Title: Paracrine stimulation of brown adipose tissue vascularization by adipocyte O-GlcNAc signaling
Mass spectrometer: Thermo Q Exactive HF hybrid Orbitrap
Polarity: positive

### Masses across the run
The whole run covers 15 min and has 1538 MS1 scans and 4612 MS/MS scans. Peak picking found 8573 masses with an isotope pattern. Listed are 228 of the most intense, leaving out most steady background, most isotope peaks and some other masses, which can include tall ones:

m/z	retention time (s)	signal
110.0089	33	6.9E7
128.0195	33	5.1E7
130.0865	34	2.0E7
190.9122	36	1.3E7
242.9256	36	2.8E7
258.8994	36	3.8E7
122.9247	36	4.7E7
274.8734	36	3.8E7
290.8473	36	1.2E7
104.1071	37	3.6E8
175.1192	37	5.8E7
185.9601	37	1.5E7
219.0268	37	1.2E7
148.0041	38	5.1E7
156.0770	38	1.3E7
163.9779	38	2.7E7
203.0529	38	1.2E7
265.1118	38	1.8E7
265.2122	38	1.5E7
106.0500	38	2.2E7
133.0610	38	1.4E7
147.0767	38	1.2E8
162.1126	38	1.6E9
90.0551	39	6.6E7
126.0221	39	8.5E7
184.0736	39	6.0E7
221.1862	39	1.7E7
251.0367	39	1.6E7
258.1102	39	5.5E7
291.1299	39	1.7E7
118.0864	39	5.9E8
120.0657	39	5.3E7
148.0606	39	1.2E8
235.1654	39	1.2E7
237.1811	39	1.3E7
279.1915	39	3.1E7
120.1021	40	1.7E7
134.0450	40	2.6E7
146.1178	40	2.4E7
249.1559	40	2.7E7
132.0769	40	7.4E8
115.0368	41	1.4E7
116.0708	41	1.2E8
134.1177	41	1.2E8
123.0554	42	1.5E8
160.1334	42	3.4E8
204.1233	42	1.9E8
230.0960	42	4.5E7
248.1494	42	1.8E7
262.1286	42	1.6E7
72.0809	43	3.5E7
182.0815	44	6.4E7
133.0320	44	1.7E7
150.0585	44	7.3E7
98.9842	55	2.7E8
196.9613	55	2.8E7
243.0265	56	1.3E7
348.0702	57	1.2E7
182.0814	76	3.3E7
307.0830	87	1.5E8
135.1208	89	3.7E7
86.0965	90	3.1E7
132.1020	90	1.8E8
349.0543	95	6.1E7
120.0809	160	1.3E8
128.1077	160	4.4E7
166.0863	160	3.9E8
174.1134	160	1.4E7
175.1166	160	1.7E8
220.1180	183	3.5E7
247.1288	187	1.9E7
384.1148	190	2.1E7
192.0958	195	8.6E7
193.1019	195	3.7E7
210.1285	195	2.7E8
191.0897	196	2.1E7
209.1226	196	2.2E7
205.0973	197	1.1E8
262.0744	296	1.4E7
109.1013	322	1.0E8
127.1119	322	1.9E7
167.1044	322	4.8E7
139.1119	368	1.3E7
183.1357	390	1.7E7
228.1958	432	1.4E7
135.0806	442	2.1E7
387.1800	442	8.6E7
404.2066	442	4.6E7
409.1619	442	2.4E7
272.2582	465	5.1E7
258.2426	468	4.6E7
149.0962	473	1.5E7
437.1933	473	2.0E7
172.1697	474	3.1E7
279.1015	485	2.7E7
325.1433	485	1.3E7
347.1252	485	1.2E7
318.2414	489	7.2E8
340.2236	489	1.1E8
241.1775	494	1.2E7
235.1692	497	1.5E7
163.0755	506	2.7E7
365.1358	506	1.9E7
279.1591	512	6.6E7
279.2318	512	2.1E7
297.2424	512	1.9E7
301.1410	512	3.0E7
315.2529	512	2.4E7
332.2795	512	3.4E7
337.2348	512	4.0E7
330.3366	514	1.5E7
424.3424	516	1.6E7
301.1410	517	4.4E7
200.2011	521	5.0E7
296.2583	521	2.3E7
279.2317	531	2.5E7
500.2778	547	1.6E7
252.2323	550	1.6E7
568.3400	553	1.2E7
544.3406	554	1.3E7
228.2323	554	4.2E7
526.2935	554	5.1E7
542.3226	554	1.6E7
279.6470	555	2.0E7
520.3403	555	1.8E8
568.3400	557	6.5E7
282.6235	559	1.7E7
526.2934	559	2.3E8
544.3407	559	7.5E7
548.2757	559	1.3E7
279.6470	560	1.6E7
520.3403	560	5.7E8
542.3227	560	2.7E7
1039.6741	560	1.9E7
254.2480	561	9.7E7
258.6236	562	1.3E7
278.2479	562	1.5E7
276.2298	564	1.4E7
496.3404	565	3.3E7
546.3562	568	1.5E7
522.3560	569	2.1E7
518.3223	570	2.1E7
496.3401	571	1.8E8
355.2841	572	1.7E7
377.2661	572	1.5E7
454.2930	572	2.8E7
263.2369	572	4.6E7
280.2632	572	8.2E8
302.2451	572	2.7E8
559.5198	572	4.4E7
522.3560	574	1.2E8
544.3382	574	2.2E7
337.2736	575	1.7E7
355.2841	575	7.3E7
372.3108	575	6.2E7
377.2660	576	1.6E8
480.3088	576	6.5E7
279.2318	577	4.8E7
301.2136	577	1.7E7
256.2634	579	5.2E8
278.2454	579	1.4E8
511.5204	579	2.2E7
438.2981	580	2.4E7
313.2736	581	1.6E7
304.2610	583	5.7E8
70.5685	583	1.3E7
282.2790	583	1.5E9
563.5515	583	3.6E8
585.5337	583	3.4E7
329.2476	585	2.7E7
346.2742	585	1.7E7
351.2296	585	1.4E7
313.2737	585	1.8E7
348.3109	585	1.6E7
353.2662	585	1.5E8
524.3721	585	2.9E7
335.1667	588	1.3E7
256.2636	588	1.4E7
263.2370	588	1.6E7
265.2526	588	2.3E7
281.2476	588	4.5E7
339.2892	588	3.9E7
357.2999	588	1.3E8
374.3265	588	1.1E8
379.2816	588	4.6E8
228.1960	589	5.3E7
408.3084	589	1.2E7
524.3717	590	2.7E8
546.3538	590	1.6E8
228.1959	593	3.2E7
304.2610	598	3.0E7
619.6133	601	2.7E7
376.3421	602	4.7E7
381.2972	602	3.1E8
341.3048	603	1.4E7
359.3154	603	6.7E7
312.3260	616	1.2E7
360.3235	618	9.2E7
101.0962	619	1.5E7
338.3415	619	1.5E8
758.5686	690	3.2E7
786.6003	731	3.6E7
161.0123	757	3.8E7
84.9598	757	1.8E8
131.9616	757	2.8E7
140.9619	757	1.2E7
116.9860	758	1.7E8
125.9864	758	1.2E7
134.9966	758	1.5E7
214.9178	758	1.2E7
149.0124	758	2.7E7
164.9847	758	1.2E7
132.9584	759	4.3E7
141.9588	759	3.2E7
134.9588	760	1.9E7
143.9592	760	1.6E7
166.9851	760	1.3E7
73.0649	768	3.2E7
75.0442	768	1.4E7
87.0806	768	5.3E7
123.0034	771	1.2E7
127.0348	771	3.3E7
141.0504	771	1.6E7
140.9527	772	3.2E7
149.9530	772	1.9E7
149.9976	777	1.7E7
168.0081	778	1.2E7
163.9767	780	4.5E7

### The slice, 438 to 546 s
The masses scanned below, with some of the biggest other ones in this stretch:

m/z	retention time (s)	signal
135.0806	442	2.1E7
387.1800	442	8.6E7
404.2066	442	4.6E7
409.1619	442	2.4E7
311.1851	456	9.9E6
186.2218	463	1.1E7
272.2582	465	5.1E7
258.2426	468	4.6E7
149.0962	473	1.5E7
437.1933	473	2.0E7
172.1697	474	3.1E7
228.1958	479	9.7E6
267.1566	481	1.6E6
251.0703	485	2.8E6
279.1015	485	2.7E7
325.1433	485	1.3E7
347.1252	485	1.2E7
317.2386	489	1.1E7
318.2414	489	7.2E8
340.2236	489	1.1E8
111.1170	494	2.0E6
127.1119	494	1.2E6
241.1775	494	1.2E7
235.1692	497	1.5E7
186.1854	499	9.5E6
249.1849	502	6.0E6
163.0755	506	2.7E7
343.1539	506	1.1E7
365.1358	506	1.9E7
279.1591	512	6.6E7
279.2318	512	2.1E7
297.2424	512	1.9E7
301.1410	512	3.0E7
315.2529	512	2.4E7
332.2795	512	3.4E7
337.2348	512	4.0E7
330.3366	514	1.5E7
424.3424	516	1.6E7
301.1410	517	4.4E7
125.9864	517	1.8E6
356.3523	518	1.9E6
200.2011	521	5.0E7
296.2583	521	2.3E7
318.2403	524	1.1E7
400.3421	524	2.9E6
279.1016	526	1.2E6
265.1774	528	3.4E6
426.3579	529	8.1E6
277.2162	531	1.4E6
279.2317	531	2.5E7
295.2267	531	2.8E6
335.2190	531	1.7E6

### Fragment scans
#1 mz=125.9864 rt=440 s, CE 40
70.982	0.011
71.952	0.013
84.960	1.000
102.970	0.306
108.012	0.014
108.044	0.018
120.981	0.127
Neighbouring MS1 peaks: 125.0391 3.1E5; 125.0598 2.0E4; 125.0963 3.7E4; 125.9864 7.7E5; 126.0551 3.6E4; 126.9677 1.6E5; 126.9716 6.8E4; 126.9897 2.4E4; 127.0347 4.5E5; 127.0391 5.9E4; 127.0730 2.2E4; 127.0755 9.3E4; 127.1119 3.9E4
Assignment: Reads as calcium adduct ion (CaC3H4NO2+). Confidence 0.65.

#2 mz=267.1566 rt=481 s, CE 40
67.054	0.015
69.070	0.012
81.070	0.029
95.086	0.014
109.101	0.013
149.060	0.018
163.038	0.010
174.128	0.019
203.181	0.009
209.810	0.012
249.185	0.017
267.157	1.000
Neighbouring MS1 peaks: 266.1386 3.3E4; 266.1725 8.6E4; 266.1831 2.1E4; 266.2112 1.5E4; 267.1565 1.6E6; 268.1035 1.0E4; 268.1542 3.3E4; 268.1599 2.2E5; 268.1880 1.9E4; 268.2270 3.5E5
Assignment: The ion is C13H24NaO4+. Another ion of the same compound would help confirm this.

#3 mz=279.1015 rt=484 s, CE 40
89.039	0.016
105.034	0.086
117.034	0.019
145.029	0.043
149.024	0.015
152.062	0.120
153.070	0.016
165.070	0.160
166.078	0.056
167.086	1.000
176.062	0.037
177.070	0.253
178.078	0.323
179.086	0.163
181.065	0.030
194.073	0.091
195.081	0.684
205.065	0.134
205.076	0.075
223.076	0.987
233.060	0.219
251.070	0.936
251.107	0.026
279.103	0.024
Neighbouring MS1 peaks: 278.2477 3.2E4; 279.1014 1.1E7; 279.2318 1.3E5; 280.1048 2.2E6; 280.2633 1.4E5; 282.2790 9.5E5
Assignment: The ion is C18H15O3+. Confidence 1.00.
Peak assignments: 279.103: precursor; 251.070: C16H11O3+; 233.060: C16H9O2+; 223.076: C15H11O2+; 205.065: C15H9O+; 195.081: C14H11O+; 179.086: C14H11+; 178.078: C14H10+•; 177.070: C14H9+; 167.086: C13H11+; 165.070: C13H9+; 152.062: C12H8+•; 145.029: C9H5O2+; 105.034: C7H5O+

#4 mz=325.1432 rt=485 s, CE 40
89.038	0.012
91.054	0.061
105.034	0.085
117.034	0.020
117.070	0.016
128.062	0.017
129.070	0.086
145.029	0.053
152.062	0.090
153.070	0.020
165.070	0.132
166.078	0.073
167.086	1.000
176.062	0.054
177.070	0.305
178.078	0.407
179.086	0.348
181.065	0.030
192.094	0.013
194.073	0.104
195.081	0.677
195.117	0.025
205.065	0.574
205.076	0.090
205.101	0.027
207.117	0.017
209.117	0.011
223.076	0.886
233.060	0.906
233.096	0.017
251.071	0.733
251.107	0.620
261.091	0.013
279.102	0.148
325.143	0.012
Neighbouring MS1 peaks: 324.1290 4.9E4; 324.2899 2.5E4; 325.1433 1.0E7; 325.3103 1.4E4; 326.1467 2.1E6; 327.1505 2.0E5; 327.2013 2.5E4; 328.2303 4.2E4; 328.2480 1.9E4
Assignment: The ion is C20H21O4+. Confidence 0.99.
Peak assignments: 325.143: precursor; 279.102: C18H15O3+; 251.107: C17H15O2+; 251.071: C16H11O3+; 223.076: C15H11O2+; 205.065: C15H9O+; 195.081: C14H11O+; 194.073: C14H10O+•; 179.086: C14H11+; 178.078: C14H10+•; 177.070: C14H9+; 167.086: C13H11+; 165.070: C13H9+; 145.029: C9H5O2+; 129.070: C10H9+; 105.034: C7H5O+; 91.054: C7H7+

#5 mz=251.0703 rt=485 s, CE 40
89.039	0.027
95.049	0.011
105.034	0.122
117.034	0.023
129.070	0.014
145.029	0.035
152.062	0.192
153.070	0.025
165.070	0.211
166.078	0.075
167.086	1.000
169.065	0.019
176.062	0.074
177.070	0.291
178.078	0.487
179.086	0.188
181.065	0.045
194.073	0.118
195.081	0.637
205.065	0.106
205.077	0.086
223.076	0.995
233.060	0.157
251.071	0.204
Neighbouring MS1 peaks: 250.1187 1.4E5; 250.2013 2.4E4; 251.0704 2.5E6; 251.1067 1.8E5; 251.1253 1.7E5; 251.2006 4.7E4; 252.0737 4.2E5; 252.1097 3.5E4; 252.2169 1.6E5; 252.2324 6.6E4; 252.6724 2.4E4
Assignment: Comes out with scan 3, whose fragments include this mass, so it may be a piece broken off in the ion source. From this scan alone: The ion is C16H11O3+. Confidence 1.00.
Peak assignments: 251.071: precursor; 233.060: C16H9O2+; 223.076: C15H11O2+; 205.065: C15H9O+; 195.081: C14H11O+; 194.073: C14H10O+•; 181.065: C13H9O+; 179.086: C14H11+; 178.078: C14H10+•; 177.070: C14H9+; 167.086: C13H11+; 165.070: C13H9+; 152.062: C12H8+•; 105.034: C7H5O+

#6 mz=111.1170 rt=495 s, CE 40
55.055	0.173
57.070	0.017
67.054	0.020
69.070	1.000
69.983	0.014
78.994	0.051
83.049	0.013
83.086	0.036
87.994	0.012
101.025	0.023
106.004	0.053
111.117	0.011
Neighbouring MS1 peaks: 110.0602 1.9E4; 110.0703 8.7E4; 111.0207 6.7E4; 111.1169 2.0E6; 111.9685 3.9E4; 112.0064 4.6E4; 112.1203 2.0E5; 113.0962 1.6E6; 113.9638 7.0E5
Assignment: The ion is C8H15+. Confidence 1.00.
Peak assignments: 111.117: precursor; 69.070: C5H9+; 55.055: C4H7+

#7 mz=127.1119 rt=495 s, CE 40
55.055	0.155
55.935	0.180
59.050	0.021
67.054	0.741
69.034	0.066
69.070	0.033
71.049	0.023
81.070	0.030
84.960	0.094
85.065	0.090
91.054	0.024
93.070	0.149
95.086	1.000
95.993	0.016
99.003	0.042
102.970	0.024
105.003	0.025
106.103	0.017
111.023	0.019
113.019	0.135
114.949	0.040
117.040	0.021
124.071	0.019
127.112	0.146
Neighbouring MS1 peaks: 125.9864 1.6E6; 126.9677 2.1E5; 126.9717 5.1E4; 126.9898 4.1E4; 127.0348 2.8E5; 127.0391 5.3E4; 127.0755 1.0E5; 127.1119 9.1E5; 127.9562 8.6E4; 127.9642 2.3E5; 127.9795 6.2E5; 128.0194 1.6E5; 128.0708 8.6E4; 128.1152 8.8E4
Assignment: The ion is C8H15O+. Confidence 0.96.
Peak assignments: 127.112: precursor; 95.086: C7H11+; 93.070: C7H9+; 85.065: C5H9O+; 69.034: C4H5O+; 67.054: C5H7+; 55.055: C4H7+

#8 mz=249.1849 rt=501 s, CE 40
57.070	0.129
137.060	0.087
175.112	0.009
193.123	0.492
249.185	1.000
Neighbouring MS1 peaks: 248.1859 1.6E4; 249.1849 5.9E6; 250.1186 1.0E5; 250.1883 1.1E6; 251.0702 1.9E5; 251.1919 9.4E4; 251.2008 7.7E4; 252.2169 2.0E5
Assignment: Likely 3',5'-Bis(tert-butyl)-4'-hydroxyacetophenone, CC(=O)c1cc(C(C)(C)C)c(O)c(C(C)(C)C)c1 (C16H24O2, [M+H]+). Confidence 0.76.
Possible structures for C16H24O2 [M+H]+ (probability): 3',5'-Bis(tert-butyl)-4'-hydroxyacetophenone, CC(=O)c1cc(C(C)(C)C)c(O)c(C(C)(C)C)c1, p=0.76; 1-(3,5-ditert-butyl-2-hydroxyphenyl)ethanone, CC(=O)c1cc(C(C)(C)C)cc(C(C)(C)C)c1O, p=0.03; 7-tert-butyl-2,2,8-trimethyl-3,4-dihydrochromen-6-ol, Cc1c2c(cc(O)c1C(C)(C)C)CCC(C)(C)O2, p=0.03; other, p=0.18
Peak assignments: 249.185: precursor; 193.123: C12H17O2+ from *c1cc(C(C)=O)cc(C(C)(C)C)c1O; 137.060: C8H9O2+; 57.070: C4H9+ from *C(C)(C)C

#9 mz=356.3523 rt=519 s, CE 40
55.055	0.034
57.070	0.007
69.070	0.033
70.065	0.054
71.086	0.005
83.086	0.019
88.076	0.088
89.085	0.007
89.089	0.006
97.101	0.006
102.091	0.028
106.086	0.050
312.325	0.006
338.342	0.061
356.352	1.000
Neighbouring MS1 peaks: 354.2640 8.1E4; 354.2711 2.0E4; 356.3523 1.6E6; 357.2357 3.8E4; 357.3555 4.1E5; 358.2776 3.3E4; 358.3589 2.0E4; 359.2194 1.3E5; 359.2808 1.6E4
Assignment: [M+H]+ of C22H45NO2; probably n-oleyldiethanolamine, CCCCCCCCC=CCCCCCCCCN(CCO)CCO or a near isomer. Confidence 0.72.
Peak assignments: 356.352: precursor; 338.342: C22H44NO+; 312.325: C20H42NO+; 106.086: C4H12NO2+; 102.091: C5H12NO+; 97.101: C7H13+; 88.076: C4H10NO+; 83.086: C6H11+; 71.086: C5H11+; 70.065: C4H8N+; 69.070: C5H9+; 57.070: C4H9+; 55.055: C4H7+

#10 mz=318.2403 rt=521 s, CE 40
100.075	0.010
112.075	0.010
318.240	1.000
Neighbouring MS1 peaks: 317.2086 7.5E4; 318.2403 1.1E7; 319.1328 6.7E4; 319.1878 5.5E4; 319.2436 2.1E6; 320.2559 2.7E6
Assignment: The ion is C18H33NNaO2+. Another ion of the same compound would help confirm this. Confidence 0.97.
Peak assignments: 318.240: precursor; 112.075: C6H10NO+; 100.075: C5H10NO+

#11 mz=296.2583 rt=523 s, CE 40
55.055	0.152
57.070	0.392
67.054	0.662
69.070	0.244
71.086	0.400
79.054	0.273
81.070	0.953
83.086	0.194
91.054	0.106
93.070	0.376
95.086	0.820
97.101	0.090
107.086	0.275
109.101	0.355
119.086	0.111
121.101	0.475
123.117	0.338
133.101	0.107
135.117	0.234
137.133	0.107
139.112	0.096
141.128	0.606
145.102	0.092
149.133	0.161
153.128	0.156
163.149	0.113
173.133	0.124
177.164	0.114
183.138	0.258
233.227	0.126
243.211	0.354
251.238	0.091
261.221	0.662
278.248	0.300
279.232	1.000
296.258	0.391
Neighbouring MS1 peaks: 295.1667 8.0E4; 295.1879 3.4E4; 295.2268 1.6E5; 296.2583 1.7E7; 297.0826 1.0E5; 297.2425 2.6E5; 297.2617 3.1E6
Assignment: The ion is C18H34NO2+. Confidence 1.00.
Peak assignments: 296.258: precursor; 279.232: C18H31O2+; 278.248: C18H32NO+; 261.221: C18H29O+; 251.238: C17H31O+; 243.211: C18H27+; 233.227: C17H29+; 183.138: C11H19O2+; 177.164: C13H21+; 163.149: C12H19+; 153.128: C10H17O+; 149.133: C11H17+; 145.102: C11H13+; 141.128: C9H17O+; 139.112: C9H15O+; 137.133: C10H17+; 135.117: C10H15+; 133.101: C10H13+; 123.117: C9H15+; 121.101: C9H13+; 119.086: C9H11+; 109.101: C8H13+; 107.086: C8H11+; 97.101: C7H13+; 95.086: C7H11+; 93.070: C7H9+; 91.054: C7H7+; 83.086: C6H11+; 81.070: C6H9+; 79.054: C6H7+; 71.086: C5H11+; 69.070: C5H9+; 67.054: C5H7+; 57.070: C4H9+; 55.055: C4H7+

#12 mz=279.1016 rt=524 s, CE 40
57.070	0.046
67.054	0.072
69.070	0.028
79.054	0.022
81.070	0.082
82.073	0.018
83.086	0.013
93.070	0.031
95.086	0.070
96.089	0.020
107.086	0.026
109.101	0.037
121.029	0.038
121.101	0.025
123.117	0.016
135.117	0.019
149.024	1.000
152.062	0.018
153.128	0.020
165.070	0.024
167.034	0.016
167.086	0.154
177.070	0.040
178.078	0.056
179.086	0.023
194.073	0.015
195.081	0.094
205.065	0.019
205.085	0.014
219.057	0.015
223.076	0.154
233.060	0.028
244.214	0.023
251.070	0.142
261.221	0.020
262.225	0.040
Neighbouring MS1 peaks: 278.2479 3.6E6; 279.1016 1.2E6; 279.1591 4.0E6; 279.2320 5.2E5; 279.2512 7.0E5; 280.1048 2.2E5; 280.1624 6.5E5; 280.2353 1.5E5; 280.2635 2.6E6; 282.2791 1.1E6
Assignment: The ion is C18H15O3+. Confidence 0.98.
Peak assignments: 251.070: C16H11O3+; 223.076: C15H11O2+; 195.081: C14H11O+; 167.086: C13H11+; 149.024: C8H5O3+; 81.070: C6H9+; 67.054: C5H7+

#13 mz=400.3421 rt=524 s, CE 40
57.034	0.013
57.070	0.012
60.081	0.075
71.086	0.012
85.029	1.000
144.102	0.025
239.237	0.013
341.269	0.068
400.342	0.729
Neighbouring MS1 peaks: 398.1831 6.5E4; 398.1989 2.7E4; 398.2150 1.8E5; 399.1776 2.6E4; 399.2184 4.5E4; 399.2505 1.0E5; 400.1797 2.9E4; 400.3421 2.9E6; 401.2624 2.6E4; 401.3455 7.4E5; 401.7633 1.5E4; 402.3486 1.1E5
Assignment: The ion is C23H46NO4+. Confidence 1.00. Likely class: Fatty Acyls.
Peak assignments: 400.342: precursor; 341.269: C20H37O4+; 85.029: C4H5O2+; 60.081: C3H10N+

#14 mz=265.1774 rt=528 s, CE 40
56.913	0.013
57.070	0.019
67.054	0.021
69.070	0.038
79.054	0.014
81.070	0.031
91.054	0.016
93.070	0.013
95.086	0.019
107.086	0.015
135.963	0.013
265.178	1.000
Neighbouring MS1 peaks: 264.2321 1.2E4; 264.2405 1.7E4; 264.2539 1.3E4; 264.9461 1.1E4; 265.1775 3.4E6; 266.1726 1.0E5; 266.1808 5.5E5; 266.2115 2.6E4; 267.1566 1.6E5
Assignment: The ion is C14H26NaO3+. Another ion of the same compound would help confirm this. Confidence 0.96.
Peak assignments: 265.178: precursor; 107.086: C8H11+; 95.086: C7H11+; 93.070: C7H9+; 91.054: C7H7+; 81.070: C6H9+; 79.054: C6H7+; 69.070: C5H9+; 67.054: C5H7+; 57.070: C4H9+

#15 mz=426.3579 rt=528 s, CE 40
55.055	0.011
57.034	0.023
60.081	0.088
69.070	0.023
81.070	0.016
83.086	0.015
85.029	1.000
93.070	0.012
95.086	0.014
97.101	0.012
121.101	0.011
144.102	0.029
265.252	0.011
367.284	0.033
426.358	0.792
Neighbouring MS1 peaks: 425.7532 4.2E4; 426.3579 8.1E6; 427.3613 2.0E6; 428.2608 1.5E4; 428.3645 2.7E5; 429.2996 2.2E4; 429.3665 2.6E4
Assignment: The ion is C25H48NO4+. Confidence 1.00. Likely class: Fatty Acyls.
Peak assignments: 426.358: precursor; 85.029: C4H5O2+; 60.081: C3H10N+

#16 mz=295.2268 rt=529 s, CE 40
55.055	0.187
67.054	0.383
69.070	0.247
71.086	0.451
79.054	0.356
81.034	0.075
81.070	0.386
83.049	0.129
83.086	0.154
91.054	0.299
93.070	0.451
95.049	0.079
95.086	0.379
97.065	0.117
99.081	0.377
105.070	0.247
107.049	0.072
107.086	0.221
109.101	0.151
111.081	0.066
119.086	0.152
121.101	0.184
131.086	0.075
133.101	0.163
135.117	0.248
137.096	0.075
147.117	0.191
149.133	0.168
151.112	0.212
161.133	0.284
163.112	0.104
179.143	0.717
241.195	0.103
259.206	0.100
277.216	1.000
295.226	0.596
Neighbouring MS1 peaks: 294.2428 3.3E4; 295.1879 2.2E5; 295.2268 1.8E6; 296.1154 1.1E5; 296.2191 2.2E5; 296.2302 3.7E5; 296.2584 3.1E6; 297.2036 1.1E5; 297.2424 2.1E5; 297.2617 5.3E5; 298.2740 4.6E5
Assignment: Ion C18H31O3+, likely [M+H]+ of C18H30O3; structure open. Confidence 0.91.
Peak assignments: 295.226: precursor; 277.216: C18H29O2+; 259.206: C18H27O+; 241.195: C18H25+; 179.143: C12H19O+; 163.112: C11H15O+; 161.133: C12H17+; 151.112: C10H15O+; 149.133: C11H17+; 147.117: C11H15+; 137.096: C9H13O+; 135.117: C10H15+; 133.101: C10H13+; 131.086: C10H11+; 121.101: C9H13+; 119.086: C9H11+; 111.081: C7H11O+; 109.101: C8H13+; 107.086: C8H11+; 107.049: C7H7O+; 105.070: C8H9+; 99.081: C6H11O+; 97.065: C6H9O+; 95.086: C7H11+; 95.049: C6H7O+; 93.070: C7H9+; 91.054: C7H7+; 83.086: C6H11+; 83.049: C5H7O+; 81.070: C6H9+; 81.034: C5H5O+; 79.054: C6H7+; 71.086: C5H11+; 69.070: C5H9+; 67.054: C5H7+; 55.055: C4H7+

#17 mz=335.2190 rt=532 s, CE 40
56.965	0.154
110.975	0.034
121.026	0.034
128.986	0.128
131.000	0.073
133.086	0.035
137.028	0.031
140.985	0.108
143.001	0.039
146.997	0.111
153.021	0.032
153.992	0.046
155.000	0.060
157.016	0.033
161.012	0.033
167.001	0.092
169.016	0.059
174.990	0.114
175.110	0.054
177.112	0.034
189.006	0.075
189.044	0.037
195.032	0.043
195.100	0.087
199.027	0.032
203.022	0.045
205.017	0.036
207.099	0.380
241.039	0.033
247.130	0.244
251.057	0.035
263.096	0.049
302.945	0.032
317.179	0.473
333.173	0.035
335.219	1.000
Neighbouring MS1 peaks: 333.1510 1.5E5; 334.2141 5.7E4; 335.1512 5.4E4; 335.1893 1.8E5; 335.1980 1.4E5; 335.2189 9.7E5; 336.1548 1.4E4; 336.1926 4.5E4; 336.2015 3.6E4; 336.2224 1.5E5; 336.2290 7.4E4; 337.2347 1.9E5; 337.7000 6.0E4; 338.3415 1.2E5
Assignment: No confident match or formula.

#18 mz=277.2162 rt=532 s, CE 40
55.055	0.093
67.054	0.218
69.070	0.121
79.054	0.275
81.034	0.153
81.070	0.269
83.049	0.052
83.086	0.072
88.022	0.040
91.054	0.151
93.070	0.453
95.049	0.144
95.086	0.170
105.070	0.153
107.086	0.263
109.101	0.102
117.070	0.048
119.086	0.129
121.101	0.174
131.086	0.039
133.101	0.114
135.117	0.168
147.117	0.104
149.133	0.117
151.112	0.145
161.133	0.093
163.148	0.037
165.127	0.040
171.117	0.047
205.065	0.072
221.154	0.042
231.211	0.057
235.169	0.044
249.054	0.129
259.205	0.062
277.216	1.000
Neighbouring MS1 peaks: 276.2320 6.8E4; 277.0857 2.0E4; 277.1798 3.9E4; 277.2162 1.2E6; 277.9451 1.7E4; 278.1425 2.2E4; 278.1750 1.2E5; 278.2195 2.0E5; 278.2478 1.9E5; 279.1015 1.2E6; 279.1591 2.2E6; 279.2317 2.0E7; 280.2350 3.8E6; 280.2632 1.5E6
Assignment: Appears at about the same time as scan 16, and the two masses fit one molecule, C18H30O3, as [M+H]+ there and [M+H-H2O]+ here. That would make the ion C18H29O2+.
Peak assignments: 277.216: precursor; 259.205: C18H27O+; 235.169: C15H23O2+; 231.211: C17H27+; 221.154: C14H21O2+; 165.127: C11H17O+; 163.148: C12H19+; 161.133: C12H17+; 151.112: C10H15O+; 149.133: C11H17+; 147.117: C11H15+; 135.117: C10H15+; 133.101: C10H13+; 131.086: C10H11+; 121.101: C9H13+; 119.086: C9H11+; 117.070: C9H9+; 109.101: C8H13+; 107.086: C8H11+; 105.070: C8H9+; 95.086: C7H11+; 95.049: C6H7O+; 93.070: C7H9+; 91.054: C7H7+; 83.086: C6H11+; 83.049: C5H7O+; 81.070: C6H9+; 81.034: C5H5O+; 79.054: C6H7+; 69.070: C5H9+; 67.054: C5H7+; 55.055: C4H7+

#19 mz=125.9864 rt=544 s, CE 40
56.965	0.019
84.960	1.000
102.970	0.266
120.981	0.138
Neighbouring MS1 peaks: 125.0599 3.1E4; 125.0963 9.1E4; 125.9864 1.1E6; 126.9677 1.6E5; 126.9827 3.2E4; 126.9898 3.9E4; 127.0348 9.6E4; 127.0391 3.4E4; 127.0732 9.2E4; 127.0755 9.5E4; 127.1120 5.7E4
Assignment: Reads as calcium adduct ion (CaC3H4NO2+). Confidence 0.65.

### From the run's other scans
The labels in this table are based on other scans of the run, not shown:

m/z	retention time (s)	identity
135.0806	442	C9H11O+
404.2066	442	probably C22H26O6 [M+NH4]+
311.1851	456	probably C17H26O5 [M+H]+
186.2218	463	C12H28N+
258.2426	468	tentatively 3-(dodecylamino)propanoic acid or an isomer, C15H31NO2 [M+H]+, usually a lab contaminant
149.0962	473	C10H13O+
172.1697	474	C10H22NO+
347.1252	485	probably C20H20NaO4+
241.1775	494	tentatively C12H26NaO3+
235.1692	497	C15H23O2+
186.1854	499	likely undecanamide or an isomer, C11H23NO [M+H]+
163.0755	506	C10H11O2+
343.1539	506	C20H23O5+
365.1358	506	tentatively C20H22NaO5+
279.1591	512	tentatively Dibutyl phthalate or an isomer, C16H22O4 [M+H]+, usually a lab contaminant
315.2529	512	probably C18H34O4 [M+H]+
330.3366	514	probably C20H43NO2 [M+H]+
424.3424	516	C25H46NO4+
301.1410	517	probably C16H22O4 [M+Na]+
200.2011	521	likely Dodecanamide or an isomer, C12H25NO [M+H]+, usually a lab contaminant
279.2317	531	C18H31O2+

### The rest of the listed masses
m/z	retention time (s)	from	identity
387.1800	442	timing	probably [M+H]+ of the molecule that gives 404.2066 (C22H26O6)
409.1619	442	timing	probably [M+Na]+ of the molecule that gives 404.2066 (C22H26O6)
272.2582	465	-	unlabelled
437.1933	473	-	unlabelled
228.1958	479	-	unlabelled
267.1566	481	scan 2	probably C13H24NaO4+
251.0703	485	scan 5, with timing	C16H11O3+, probably an in-source fragment of the molecule that gives 279.1015 (C18H15O3+)
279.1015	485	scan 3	C18H15O3+
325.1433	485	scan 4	C20H21O4+
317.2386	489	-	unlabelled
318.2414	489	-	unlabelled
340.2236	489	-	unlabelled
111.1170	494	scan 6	C8H15+
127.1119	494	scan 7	C8H15O+
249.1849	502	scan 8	likely 3',5'-Bis(tert-butyl)-4'-hydroxyacetophenone, C16H24O2 [M+H]+, usually a lab contaminant
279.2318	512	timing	probably [M+H-2H2O]+ of the molecule that gives 315.2529 (C18H34O4)
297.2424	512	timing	probably [M+H-H2O]+ of the molecule that gives 315.2529 (C18H34O4)
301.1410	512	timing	probably [M+Na]+ of the molecule that gives 279.1591 (tentatively Dibutyl phthalate or an isomer), usually a lab contaminant
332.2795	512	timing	probably [M+NH4]+ of the molecule that gives 315.2529 (C18H34O4)
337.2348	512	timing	probably [M+Na]+ of the molecule that gives 315.2529 (C18H34O4)
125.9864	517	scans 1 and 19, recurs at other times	probably a calcium adduct ion (perhaps background, or a peak's tail)
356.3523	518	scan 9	likely n-oleyldiethanolamine or an isomer, C22H45NO2 [M+H]+, usually a lab contaminant
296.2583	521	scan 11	C18H34NO2+
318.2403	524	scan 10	probably C18H33NNaO2+
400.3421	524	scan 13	C23H46NO4+
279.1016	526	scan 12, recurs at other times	C18H15O3+ (perhaps background, or a peak's tail)
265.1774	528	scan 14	probably C14H26NaO3+
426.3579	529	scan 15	C25H48NO4+
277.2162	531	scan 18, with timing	probably [M+H-H2O]+ of the molecule that gives 295.2267 (C18H30O3)
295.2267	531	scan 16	probably C18H30O3 [M+H]+
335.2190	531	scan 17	unlabelled

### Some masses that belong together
- At 442 s, 3 masses probably come from one molecule, C22H26O6: 404.2066 [M+NH4]+, 387.1800 [M+H]+ and 409.1619 [M+Na]+.
- At 512 s, 2 masses probably come from one molecule, tentatively Dibutyl phthalate or an isomer (C16H22O4), usually a lab contaminant: 279.1591 [M+H]+ and 301.1410 [M+Na]+.
- At 512 s, 5 masses probably come from one molecule, C18H34O4: 315.2529 [M+H]+, 337.2348 [M+Na]+, 332.2795 [M+NH4]+, 297.2424 [M+H-H2O]+ and 279.2318 [M+H-2H2O]+.
- At 531 s, 2 masses probably come from one molecule, C18H30O3: 295.2267 [M+H]+ and 277.2162 [M+H-H2O]+.